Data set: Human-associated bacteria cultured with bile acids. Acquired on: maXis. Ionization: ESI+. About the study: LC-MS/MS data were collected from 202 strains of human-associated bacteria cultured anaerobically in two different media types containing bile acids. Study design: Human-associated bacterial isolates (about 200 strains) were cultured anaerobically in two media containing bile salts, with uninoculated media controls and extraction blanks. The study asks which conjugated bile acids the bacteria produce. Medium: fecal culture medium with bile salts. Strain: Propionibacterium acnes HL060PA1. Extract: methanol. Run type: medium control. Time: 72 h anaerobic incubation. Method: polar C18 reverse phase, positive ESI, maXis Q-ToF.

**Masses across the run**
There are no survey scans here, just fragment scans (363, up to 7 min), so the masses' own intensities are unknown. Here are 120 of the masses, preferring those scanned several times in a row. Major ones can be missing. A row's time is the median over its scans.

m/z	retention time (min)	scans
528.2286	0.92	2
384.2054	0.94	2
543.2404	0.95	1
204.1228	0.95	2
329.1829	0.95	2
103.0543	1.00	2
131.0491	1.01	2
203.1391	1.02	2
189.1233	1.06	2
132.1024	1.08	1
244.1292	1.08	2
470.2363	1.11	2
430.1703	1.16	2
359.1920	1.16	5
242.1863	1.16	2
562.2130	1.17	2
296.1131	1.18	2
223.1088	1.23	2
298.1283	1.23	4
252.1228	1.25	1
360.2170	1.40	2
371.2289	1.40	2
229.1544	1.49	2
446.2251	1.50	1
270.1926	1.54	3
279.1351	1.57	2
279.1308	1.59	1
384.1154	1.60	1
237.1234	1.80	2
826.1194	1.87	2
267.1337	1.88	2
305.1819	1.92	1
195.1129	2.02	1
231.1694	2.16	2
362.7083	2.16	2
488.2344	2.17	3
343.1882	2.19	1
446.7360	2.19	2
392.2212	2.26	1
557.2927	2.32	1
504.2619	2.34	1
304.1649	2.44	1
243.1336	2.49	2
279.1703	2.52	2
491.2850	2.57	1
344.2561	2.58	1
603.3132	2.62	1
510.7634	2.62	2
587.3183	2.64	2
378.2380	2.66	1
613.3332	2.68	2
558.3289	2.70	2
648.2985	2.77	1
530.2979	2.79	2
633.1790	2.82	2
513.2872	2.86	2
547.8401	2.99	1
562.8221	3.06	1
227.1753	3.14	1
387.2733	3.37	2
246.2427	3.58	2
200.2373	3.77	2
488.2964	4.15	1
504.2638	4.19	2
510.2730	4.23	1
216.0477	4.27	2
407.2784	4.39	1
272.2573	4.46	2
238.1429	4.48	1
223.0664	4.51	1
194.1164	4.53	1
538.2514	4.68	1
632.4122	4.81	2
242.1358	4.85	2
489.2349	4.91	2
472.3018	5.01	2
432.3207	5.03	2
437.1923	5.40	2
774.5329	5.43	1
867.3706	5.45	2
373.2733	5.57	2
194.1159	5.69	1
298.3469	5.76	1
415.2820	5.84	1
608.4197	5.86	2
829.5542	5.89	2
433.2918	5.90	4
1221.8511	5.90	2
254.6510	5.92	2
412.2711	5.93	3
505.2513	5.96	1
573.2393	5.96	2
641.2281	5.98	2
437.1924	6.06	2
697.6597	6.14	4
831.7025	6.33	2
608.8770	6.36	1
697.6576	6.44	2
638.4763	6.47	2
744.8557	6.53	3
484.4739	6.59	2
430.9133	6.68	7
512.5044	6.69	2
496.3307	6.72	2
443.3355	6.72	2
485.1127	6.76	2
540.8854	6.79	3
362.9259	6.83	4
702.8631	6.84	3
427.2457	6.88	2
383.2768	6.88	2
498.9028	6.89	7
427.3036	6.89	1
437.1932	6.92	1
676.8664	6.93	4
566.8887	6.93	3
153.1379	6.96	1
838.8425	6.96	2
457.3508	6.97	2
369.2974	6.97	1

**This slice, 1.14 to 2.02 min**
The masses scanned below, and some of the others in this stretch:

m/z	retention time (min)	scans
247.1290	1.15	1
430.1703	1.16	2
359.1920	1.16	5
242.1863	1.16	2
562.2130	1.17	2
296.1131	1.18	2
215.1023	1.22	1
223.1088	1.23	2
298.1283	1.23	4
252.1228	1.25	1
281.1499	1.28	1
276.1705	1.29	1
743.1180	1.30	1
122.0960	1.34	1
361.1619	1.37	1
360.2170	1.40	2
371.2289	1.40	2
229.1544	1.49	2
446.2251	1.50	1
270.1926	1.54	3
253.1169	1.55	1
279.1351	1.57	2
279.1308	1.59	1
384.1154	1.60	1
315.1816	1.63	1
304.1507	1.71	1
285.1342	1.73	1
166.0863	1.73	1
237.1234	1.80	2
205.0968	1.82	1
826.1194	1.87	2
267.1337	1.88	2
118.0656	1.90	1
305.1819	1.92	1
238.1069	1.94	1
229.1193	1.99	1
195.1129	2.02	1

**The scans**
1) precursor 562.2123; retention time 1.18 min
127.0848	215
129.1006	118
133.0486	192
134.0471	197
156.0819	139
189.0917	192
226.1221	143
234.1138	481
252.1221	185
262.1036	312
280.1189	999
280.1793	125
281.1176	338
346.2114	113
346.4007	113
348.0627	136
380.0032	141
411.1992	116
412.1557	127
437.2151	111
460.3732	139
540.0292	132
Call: Ion formula probably C24H36NO14+. A better scan would help confirm this. (p = 0.65).
Peak formulas, by exact mass: 133.0486 C5H9O4+; 189.0917 C12H13O2+; 226.1221 C15H16NO+; 234.1138 C13H16NO3+; 252.1221 C13H18NO4+; 280.1189 C14H18NO5+; 281.1176 C18H17O3+; 411.1992 C21H31O8+; 437.2151 C23H33O8+

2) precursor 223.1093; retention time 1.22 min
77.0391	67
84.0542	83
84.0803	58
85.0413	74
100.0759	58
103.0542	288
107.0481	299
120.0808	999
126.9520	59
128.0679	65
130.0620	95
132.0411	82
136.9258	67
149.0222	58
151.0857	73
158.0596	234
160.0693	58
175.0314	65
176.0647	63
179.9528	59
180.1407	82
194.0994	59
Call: Ion C11H15N2O3+, likely [M+H]+ of C11H14N2O3; structure open. A better scan would help confirm this. (p = 0.84).
Peak formulas, by exact mass: 77.0391 C6H5+; 84.0803 C5H10N+; 100.0759 C5H10NO+; 103.0542 C8H7+; 120.0808 C8H10N+; 151.0857 C8H11N2O+ (C3H4O2 lost); 158.0596 C10H8NO+

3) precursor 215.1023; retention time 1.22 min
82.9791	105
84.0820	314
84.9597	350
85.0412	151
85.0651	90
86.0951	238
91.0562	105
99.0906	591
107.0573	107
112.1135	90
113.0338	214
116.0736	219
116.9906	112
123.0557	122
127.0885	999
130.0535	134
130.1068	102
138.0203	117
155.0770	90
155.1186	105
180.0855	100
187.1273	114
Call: Ion formula probably C9H15N2O4+. Much of the strong signal is not assigned to this ion.

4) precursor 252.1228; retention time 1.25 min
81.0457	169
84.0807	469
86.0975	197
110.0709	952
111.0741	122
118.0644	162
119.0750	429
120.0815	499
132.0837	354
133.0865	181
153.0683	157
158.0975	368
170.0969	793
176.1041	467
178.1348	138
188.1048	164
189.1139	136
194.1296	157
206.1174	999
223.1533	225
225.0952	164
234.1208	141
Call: Ion C13H18NO4+, likely [M+H]+ of C13H17NO4; structure open.

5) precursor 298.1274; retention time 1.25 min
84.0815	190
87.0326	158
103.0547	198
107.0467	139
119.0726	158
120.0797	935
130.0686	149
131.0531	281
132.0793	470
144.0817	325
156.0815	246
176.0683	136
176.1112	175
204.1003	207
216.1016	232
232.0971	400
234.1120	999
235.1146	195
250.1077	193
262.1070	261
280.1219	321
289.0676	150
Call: Ion C14H20NO6+, likely [M+H]+ of C14H19NO6; structure open. (p = 0.90).
Possible structures for C14H19NO6 [M+H]+ (probability): O=C(O)C(Cc1ccccc1)NCC(=O)C(O)C(O)CO 0.22; O=C(O)C(Cc1ccccc1)NCC1(O)OCC(O)C1O 0.10; O=CC(NC(Cc1ccccc1)C(=O)O)C(O)C(O)CO (in silico) 0.03; something else 0.65
Peak formulas, by exact mass: 84.0815 C5H10N+; 103.0547 C8H7+; 119.0726 C8H9N+•; 144.0817 C10H10N+; 156.0815 C11H10N+; 216.1016 C13H14NO2+; 232.0971 C13H14NO3+; 234.1120 C13H16NO3+ (CH2O2 + H2O lost); 250.1077 C13H16NO4+ (CH4O2 lost); 262.1070 C14H16NO4+ (2 H2O lost)

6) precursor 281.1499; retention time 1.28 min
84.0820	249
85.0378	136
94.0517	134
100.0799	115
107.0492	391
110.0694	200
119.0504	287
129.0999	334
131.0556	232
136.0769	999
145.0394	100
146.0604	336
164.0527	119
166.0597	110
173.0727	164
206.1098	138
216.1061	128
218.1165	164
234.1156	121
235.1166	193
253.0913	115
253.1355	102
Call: Ion formula probably C14H21N2O4+.

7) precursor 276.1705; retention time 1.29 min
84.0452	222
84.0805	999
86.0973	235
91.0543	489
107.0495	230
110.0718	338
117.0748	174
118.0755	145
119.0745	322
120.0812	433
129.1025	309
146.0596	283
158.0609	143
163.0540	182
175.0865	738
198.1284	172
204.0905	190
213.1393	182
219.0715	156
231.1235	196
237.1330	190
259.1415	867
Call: Ion formula probably C15H22N3O2+. (p = 0.77).
Peak formulas, by exact mass: 84.0452 C4H6NO+; 84.0805 C5H10N+; 86.0973 C5H12N+; 91.0543 C7H7+; 107.0495 C7H7O+; 110.0718 C5H8N3+; 120.0812 C8H10N+; 129.1025 C6H13N2O+; 146.0596 C9H8NO+; 158.0609 C10H8NO+; 175.0865 C10H11N2O+; 198.1284 C14H16N+ (CH6N2O2 lost); 204.0905 C11H12N2O2+•; 213.1393 C14H17N2+ (CH5NO2 lost)

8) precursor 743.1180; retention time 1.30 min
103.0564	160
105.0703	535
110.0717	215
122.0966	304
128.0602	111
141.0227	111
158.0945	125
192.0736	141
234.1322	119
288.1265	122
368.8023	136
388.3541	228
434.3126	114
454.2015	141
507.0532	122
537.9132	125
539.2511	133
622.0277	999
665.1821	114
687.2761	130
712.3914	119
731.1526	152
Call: Fragments with one fitting formula: 122.0966 C8H12N+, 105.0703 C8H9+. Formula: undetermined. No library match.

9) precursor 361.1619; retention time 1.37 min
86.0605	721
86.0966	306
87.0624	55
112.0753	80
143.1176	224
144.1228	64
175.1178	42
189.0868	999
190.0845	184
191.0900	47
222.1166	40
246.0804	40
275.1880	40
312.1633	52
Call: Fragments with one fitting formula: 86.0966 C5H12N+, 86.0605 C4H8NO+. Formula: undetermined. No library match.

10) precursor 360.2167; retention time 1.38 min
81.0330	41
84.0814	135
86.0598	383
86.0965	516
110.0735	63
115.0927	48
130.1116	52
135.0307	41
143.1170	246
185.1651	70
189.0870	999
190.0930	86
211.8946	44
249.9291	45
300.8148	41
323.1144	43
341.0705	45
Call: Ion formula probably C21H30NO4+. A better scan would help confirm this. Much of the strong signal is not assigned to this ion.

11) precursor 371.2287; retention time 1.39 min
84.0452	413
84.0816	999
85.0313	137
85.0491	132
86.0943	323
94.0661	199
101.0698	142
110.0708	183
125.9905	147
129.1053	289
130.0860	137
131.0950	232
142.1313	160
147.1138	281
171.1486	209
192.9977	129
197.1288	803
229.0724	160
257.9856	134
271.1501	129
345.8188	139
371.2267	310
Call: Composition C17H31N4O5+; not identified further.

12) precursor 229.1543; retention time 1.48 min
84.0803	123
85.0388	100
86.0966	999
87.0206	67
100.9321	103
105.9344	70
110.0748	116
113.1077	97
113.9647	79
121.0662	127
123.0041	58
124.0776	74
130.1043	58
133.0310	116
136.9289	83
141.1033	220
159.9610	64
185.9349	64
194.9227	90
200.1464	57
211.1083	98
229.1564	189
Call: Ion formula probably C11H21N2O3+. (p = 0.53).
Peak formulas, by exact mass: 84.0803 C5H10N+; 85.0388 C3H5N2O+; 86.0966 C5H12N+; 113.1077 C6H13N2+; 229.1564 C11H21N2O3+ (precursor)

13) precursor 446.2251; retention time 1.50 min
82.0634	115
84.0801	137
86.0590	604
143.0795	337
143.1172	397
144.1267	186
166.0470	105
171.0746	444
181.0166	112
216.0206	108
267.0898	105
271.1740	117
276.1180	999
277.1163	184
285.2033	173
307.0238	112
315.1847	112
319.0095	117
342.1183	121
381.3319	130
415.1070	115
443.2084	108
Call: Ion C18H32N5O8+, likely [M+H]+ of C18H31N5O8; structure open. A better scan would help confirm this. (p = 0.72).
Peak formulas, by exact mass: 84.0801 C5H10N+; 143.1172 C7H15N2O+; 171.0746 C5H9N5O2+•; 267.0898 C16H13NO3+•; 276.1180 C10H18N3O6+; 342.1183 C15H20NO8+

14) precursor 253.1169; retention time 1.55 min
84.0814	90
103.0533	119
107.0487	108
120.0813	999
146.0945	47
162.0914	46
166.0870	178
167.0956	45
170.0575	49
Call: Tentatively Ser-phe, NC(CO)C(=O)NC(Cc1ccccc1)C(=O)O or a related isomer (C12H16N2O4, [M+H]+). A better scan would help confirm this. (p = 0.59).
Possible structures for C12H16N2O4 [M+H]+ (probability): Ser-phe, NC(CO)C(=O)NC(Cc1ccccc1)C(=O)O 0.16; H-Phe-Ser-OH, NC(Cc1ccccc1)C(=O)NC(CO)C(=O)O 0.03; something else 0.81
Peak formulas, by exact mass: 84.0814 C5H10N+; 103.0533 C8H7+; 107.0487 C7H7O+; 120.0813 C8H10N+; 162.0914 C10H12NO+ (C2H5NO3 lost); 166.0870 C9H12NO2+ (C3H5NO2 lost)

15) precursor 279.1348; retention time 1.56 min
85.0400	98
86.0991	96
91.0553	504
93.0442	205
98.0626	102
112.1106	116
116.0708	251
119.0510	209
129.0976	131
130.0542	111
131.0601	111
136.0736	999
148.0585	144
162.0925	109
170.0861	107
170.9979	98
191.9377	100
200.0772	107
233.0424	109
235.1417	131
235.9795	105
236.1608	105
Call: Composition C14H19N2O4+; not identified further. A better scan would help confirm this.

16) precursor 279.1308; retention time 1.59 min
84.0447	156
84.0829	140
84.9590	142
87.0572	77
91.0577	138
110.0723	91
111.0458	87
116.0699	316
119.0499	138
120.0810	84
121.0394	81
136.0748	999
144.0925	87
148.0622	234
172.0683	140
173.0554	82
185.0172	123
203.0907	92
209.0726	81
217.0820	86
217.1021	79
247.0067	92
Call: Fragments with one fitting formula: 173.0554 C6H9N2O4+, 120.0810 C8H10N+, 116.0699 C5H10NO2+, 84.0447 C4H6NO+. Formula: undetermined. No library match.

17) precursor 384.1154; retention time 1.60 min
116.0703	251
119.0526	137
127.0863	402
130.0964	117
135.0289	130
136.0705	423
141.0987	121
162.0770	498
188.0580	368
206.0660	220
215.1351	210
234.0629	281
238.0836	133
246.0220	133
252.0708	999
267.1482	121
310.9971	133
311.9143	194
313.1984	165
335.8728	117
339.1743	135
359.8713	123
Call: [M+H]+ of C14H17N5O8; best candidate, uncertain: S-N6-succinyladenosine, O=C(O)CC(Nc1ncnc2c1ncn2C1OC(CO)C(O)C1O)C(=O)O. (p = 0.51).
Possible structures for C14H17N5O8 [M+H]+ (probability): S-N6-succinyladenosine, O=C(O)CC(Nc1ncnc2c1ncn2C1OC(CO)C(O)C1O)C(=O)O 0.51; Nc1nc2c(c(=O)[nH]1)n(CC=CC(=O)O)c(=O)n2C1OC(CO)C(O)C1O 0.08; O=C(O)CN(CC(=O)O)c1ncnc2c1ncn2C1OC(CO)C(O)C1O 0.04; something else 0.37
Peak formulas, by exact mass: 116.0703 C5H10NO2+; 127.0863 C6H11N2O+; 135.0289 C4H7O5+; 188.0580 C10H8N2O2+•; 234.0629 C9H8N5O3+; 246.0220 C6H6N4O7+•; 252.0708 C8H14NO8+

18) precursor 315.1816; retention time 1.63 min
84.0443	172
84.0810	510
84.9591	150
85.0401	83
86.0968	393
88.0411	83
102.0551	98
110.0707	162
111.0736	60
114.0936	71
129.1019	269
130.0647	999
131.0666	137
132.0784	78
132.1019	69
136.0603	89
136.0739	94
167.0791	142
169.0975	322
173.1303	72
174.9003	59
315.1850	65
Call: Ion formula probably C17H23N4O2+. (p = 0.53).
Peak formulas, by exact mass: 84.0443 C4H6NO+; 84.0810 C5H10N+; 85.0401 C3H5N2O+; 86.0968 C5H12N+; 102.0551 C4H8NO2+; 110.0707 C5H8N3+; 129.1019 C6H13N2O+; 130.0647 C9H8N+; 132.1019 C6H14NO2+; 169.0975 C8H13N2O2+; 315.1850 C17H23N4O2+ (precursor)

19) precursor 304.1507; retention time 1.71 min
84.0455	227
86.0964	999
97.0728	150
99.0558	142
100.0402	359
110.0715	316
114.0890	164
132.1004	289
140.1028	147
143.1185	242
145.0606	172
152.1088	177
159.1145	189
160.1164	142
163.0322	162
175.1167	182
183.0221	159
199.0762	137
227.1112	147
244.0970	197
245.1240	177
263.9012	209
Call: Ion formula probably C12H22N3O6+. A better scan would help confirm this.

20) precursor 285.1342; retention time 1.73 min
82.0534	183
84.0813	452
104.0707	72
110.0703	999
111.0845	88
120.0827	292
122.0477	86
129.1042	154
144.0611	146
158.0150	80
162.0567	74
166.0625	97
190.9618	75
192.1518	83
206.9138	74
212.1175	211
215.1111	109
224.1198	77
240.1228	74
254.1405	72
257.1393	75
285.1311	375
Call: Ion C15H17N4O2+, likely [M+H]+ of C15H16N4O2; structure open. A better scan would help confirm this. (p = 0.75).
Possible structures for C15H16N4O2 [M+H]+ (probability): CYCLO(-HIS-PHE), O=C1NC(Cc2cnc[nH]2)C(=O)NC1Cc1ccccc1 0.15; something else 0.85
Peak formulas, by exact mass: 84.0813 C5H10N+; 104.0707 C4H10NO2+; 110.0703 C5H8N3+; 212.1175 C13H14N3+ (C2H3NO2 lost); 257.1393 C14H17N4O+ (CO lost)

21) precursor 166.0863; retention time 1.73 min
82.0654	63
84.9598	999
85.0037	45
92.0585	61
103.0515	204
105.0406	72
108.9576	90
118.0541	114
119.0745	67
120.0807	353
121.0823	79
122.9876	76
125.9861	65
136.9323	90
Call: Composition C9H12NO2+; not identified further. A better scan would help confirm this. Much of the strong signal is not assigned to this ion.

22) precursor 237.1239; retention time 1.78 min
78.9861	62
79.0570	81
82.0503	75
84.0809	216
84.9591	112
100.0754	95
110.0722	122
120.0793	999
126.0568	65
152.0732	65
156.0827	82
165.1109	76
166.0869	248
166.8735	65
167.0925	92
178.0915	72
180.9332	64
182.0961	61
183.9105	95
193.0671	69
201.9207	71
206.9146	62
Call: Ion C12H17N2O3+, likely [M+H]+ of C12H16N2O3; structure open.

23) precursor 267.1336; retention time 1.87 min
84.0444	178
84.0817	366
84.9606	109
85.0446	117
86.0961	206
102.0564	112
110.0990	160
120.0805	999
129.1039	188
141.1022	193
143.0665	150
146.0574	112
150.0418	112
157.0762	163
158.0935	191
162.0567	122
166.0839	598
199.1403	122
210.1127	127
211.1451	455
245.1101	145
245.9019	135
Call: Ion C13H19N2O4+, likely [M+H]+ of C13H18N2O4; structure open. (p = 0.78). Likely class: Carboxylic acids and derivatives.
Peak formulas, by exact mass: 84.0444 C4H6NO+; 84.0817 C5H10N+; 86.0961 C5H12N+; 120.0805 C8H10N+; 141.1022 C7H13N2O+; 150.0418 C7H6N2O2+•; 157.0762 C10H9N2+; 210.1127 C11H16NO3+ (C2H3NO lost); 211.1451 C11H19N2O2+ (C2O2 lost)

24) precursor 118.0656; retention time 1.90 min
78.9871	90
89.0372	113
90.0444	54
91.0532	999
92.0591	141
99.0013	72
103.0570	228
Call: Composition C8H8N+; not identified further. A better scan would help confirm this. (p = 0.98).
Peak formulas, by exact mass: 91.0532 C7H7+ (HCN lost)

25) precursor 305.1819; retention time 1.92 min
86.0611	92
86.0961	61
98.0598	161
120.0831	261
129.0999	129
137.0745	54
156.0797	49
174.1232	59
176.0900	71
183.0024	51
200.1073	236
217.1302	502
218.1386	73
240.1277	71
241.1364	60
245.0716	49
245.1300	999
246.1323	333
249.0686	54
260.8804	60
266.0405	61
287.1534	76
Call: Fragments with one fitting formula: 174.1232 C7H16N3O2+, 86.0961 C5H12N+. Formula: undetermined. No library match.

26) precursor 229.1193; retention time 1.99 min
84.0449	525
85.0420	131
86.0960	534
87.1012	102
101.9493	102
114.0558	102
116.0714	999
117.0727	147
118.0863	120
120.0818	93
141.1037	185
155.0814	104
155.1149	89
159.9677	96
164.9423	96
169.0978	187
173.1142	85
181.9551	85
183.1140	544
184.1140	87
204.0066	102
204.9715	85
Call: Ion C10H17N2O4+, likely [M+H]+ of C10H16N2O4; structure open. (p = 0.80). Likely class: Carboxylic acids and derivatives.
Possible structures for C10H16N2O4 [M+H]+ (probability): Pyroglutamylvaline, CC(C)C(NC(=O)C1CCC(=O)N1)C(=O)O 0.37; something else 0.63
Peak formulas, by exact mass: 84.0449 C4H6NO+; 86.0960 C5H12N+; 114.0558 C5H8NO2+; 116.0714 C5H10NO2+; 118.0863 C5H12NO2+; 155.0814 C7H11N2O2+ (C3H6O2 lost); 169.0978 C8H13N2O2+ (C2H4O2 lost)

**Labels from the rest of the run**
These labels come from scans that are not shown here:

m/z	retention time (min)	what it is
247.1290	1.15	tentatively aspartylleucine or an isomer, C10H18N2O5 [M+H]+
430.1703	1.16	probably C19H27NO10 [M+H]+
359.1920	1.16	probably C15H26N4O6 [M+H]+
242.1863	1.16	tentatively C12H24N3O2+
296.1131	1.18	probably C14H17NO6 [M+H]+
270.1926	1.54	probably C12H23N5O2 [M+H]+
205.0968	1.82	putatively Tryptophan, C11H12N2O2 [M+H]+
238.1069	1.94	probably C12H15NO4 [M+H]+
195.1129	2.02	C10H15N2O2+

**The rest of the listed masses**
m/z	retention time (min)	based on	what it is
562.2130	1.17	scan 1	tentatively C24H36NO14+
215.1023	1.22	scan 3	tentatively C9H15N2O4+ (the spectrum may be mixed)
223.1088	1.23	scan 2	probably C11H14N2O3 [M+H]+
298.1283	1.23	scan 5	probably C14H19NO6 [M+H]+
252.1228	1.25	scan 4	probably C13H17NO4 [M+H]+
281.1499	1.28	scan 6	tentatively C14H21N2O4+
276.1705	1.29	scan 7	tentatively C15H22N3O2+
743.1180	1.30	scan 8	not assigned
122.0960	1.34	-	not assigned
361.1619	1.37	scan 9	not assigned
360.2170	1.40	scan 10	tentatively C21H30NO4+ (the spectrum may be mixed)
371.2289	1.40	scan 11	probably C17H31N4O5+
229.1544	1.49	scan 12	tentatively C11H21N2O3+
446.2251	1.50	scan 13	probably C18H31N5O8 [M+H]+
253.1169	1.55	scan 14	tentatively Ser-phe or an isomer, C12H16N2O4 [M+H]+
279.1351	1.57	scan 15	probably C14H19N2O4+
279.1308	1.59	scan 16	not assigned
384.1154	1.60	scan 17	tentatively S-N6-succinyladenosine, C14H17N5O8 [M+H]+
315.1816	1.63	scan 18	tentatively C17H23N4O2+
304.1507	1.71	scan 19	tentatively C12H22N3O6+
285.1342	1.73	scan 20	probably C15H16N4O2 [M+H]+
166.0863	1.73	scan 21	probably C9H12NO2+ (the spectrum may be mixed)
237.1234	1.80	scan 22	probably C12H16N2O3 [M+H]+
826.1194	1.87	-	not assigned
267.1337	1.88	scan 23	probably C13H18N2O4 [M+H]+
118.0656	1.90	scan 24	probably C8H8N+
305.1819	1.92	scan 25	not assigned
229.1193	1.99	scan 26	probably C10H16N2O4 [M+H]+